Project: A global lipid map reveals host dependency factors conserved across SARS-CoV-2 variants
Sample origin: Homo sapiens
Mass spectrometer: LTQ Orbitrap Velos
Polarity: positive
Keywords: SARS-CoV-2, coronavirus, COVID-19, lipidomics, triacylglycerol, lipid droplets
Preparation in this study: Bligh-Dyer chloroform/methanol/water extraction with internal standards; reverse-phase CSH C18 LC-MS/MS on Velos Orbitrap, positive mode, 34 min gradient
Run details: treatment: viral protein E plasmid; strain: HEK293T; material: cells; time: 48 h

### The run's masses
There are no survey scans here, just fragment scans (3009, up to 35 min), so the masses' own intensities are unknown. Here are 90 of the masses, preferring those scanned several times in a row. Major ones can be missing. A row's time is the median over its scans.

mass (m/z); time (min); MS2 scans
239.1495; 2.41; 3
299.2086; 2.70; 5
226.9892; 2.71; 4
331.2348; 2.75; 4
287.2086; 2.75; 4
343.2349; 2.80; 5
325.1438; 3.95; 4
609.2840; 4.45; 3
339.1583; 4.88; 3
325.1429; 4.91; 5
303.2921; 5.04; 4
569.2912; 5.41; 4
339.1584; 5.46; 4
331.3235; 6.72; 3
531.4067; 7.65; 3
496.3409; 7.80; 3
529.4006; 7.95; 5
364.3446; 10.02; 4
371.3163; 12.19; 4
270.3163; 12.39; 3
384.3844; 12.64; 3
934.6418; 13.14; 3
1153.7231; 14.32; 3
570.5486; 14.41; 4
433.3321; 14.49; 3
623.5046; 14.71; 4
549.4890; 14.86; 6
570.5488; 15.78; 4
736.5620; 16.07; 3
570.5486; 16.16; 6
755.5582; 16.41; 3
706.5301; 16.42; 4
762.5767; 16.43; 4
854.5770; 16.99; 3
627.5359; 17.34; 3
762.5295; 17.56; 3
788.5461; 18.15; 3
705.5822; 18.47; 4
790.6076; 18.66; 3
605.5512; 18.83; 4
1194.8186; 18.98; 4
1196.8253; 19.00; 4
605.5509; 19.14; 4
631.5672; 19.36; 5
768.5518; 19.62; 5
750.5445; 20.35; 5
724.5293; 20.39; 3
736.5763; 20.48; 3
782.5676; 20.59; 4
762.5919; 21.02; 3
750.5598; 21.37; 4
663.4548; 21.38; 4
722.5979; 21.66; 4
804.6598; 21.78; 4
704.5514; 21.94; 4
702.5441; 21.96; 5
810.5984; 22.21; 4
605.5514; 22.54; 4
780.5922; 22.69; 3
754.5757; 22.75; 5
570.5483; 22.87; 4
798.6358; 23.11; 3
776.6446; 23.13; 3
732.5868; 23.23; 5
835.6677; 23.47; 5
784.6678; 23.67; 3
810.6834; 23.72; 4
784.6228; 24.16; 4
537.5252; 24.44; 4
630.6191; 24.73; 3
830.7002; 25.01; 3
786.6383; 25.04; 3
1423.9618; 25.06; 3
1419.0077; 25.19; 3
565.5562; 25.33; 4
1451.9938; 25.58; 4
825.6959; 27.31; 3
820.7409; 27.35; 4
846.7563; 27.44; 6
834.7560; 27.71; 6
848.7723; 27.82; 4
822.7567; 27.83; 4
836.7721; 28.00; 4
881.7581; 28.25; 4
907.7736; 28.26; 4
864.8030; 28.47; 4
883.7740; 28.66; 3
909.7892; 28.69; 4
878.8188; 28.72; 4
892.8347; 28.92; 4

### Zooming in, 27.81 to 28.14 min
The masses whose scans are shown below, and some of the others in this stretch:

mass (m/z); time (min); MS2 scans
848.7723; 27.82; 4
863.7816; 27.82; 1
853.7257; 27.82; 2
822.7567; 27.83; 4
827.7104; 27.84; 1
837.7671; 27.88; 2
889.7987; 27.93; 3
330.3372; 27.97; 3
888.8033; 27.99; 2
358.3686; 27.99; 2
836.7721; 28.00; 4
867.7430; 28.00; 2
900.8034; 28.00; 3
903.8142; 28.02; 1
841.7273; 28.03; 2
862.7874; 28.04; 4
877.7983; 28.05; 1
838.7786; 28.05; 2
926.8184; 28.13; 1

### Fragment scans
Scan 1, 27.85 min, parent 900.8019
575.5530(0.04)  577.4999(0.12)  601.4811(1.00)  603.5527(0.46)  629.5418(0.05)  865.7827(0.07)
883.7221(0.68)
Best ion formula, uncertain: C57H106NO6+.

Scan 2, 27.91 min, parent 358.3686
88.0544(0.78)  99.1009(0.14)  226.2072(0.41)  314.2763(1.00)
Best ion formula, uncertain: C22H48NO2+.

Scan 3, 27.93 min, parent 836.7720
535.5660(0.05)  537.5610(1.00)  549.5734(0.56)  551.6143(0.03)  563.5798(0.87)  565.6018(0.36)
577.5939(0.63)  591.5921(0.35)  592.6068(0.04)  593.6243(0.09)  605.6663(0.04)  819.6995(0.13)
Ion formula C52H102NO6+; adduct and structure open. A better scan would help confirm this.

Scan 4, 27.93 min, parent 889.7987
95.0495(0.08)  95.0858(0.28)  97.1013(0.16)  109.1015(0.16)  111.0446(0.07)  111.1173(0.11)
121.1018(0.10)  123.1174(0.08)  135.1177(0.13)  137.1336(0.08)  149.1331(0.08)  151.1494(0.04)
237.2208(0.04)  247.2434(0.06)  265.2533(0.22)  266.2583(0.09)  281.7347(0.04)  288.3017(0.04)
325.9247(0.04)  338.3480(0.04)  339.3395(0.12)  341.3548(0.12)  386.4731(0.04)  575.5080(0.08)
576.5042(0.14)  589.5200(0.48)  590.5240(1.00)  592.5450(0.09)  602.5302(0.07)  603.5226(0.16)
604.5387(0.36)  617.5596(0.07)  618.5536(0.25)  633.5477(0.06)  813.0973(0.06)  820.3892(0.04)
Best ion formula, uncertain: C55H105N2O6+. This ion alone may not settle the call.
Assigned peaks:
  95.0495: C6H7O+
  95.0858: C7H11+
  97.1013: C7H13+
  109.1015: C8H13+
  111.0446: C6H7O2+
  111.1173: C8H15+
  121.1018: C9H13+
  123.1174: C9H15+
  135.1177: C10H15+
  137.1336: C10H17+
  149.1331: C11H17+
  151.1494: C11H19+
  247.2434: C18H31+
  265.2533: C18H33O+
  589.5200: C38H69O4+
  603.5226: C38H69NO4+•
  633.5477: C40H73O5+

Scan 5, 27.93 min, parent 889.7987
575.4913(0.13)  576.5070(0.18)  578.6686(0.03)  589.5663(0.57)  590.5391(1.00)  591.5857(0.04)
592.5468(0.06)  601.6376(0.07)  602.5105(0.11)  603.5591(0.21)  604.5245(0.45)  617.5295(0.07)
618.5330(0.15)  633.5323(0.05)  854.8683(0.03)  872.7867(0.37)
Best ion formula, uncertain: C55H105N2O6+. This ion alone may not settle the call.
Assigned peaks:
  575.4913: C36H65NO4+•
  589.5663: C38H73N2O2+
  590.5391: C37H70N2O3+•
  618.5330: C38H70N2O4+•

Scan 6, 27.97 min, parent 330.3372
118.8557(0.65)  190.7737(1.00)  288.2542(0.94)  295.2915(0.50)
Ion formula C20H44NO2+; adduct and structure open. Much of the strong signal is not assigned to this ion.

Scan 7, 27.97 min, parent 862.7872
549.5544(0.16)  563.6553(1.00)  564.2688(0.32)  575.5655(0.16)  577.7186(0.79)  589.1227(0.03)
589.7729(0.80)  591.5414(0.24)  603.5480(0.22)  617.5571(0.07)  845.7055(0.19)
Best ion formula, uncertain: C54H104NO6+.

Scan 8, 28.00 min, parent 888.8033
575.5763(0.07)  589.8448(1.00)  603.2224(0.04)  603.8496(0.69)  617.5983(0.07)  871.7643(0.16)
Ion formula C56H106NO6+; adduct and structure open. A better scan would help confirm this. Much of the strong signal is not assigned to this ion.

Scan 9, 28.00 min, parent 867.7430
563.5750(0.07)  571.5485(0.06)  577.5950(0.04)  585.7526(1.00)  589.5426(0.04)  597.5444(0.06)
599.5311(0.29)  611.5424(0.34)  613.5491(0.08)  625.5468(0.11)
Ion formula C54H100NaO6+; adduct and structure open. A better scan would help confirm this.

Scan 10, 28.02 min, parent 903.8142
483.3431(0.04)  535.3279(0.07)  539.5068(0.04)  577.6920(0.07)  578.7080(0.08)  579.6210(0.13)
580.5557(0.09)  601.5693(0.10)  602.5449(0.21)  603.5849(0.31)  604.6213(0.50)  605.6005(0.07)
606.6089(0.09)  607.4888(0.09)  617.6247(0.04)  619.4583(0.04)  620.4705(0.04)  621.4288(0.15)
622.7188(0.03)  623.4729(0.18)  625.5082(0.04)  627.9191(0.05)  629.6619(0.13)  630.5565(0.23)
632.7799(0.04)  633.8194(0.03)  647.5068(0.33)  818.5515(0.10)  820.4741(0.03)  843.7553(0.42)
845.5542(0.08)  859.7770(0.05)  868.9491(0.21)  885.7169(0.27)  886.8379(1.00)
Best ion formula, uncertain: C56H107N2O6+. This ion alone may not settle the call.

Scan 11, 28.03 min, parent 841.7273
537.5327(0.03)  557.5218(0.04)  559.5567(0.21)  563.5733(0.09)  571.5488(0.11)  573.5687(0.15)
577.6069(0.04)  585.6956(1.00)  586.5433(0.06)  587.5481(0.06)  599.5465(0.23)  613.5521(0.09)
Ion formula C52H98NaO6+; adduct and structure open. A better scan would help confirm this.

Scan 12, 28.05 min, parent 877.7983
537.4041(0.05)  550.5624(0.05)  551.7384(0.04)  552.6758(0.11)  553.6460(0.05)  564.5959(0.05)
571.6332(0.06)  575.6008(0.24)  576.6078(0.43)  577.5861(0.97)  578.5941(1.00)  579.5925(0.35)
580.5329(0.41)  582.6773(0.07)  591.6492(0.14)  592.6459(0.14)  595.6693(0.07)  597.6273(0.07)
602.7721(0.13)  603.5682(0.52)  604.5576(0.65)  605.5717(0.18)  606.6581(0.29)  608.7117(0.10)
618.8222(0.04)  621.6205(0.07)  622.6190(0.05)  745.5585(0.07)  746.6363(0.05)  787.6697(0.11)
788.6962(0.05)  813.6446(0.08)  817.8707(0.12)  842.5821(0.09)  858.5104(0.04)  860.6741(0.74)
Best ion formula, uncertain: C54H105N2O6+. A better scan would help confirm this.

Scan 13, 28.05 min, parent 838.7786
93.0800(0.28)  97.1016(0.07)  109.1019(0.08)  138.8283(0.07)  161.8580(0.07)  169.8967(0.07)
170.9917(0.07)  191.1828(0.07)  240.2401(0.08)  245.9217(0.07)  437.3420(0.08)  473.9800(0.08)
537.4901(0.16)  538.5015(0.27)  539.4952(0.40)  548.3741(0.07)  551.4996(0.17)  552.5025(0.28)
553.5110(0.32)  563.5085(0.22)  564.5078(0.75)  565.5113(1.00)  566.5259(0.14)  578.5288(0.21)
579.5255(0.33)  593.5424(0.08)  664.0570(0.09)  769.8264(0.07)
Best ion formula, uncertain: C52H102NO6+. The selected precursor is its M+2 isotope peak.

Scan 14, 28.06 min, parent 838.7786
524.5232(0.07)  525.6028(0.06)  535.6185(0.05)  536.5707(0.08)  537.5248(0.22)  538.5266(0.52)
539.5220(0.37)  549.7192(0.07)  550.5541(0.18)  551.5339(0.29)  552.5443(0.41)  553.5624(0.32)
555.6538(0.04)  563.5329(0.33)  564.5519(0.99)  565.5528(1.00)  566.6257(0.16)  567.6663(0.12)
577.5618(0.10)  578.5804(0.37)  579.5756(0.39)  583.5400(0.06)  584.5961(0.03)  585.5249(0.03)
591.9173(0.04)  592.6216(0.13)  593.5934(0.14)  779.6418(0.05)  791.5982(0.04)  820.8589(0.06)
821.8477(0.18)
Best ion formula, uncertain: C52H102NO6+. The selected precursor is its M+2 isotope peak.

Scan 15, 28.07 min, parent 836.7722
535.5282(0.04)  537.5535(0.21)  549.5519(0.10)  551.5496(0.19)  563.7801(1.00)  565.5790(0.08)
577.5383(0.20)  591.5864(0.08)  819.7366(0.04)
Best ion formula, uncertain: C52H102NO6+. A better scan would help confirm this. Much of the strong signal is not assigned to this ion.

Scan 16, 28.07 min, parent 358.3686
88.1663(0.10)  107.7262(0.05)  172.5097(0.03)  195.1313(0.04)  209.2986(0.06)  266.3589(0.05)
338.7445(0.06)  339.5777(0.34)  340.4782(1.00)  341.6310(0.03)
Ion formula C22H48NO2+; adduct and structure open.

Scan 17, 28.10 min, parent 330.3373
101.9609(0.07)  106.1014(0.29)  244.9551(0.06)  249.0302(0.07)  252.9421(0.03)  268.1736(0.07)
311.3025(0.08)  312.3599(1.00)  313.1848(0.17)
Best ion formula, uncertain: C20H44NO2+. Much of the strong signal is not assigned to this ion.

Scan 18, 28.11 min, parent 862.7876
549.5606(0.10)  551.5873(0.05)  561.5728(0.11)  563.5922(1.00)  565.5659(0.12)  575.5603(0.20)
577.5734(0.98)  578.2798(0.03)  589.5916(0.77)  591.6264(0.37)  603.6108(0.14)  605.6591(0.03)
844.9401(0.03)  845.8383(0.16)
Best ion formula, uncertain: C54H104NO6+.

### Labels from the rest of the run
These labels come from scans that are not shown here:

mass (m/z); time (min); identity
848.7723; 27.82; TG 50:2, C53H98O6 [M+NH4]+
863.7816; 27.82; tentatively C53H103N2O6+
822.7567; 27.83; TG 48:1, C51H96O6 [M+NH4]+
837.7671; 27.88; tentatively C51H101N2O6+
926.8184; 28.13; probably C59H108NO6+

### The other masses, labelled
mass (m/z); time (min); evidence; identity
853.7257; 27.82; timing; probably [M+Na]+ of the molecule that gives 848.7723 (TG 50:2)
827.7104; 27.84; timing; probably [M+Na]+ of the molecule that gives 822.7567 (TG 48:1)
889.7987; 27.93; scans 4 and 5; tentatively C55H105N2O6+
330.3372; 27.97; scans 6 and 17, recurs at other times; probably C20H44NO2+ (the spectrum may be mixed) (perhaps background, or a peak's tail)
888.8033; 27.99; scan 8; probably C56H106NO6+ (the spectrum may be mixed)
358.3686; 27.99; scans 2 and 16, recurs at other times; tentatively C22H48NO2+ (perhaps background, or a peak's tail)
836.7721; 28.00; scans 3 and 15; probably C52H102NO6+
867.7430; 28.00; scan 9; probably C54H100NaO6+
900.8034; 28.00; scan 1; tentatively C57H106NO6+
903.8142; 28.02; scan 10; tentatively C56H107N2O6+
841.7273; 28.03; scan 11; probably C52H98NaO6+
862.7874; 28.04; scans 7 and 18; tentatively C54H104NO6+
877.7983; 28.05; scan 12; tentatively C54H105N2O6+
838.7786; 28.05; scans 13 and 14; perhaps an isotope peak of C52H102NO6+

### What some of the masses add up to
- At 27.82 min, 2 masses probably come from one molecule, TG 50:2 (C53H98O6): 848.7723 [M+NH4]+ and 853.7257 [M+Na]+.
- At 27.83 min, 2 masses probably come from one molecule, TG 48:1 (C51H96O6): 822.7567 [M+NH4]+ and 827.7104 [M+Na]+.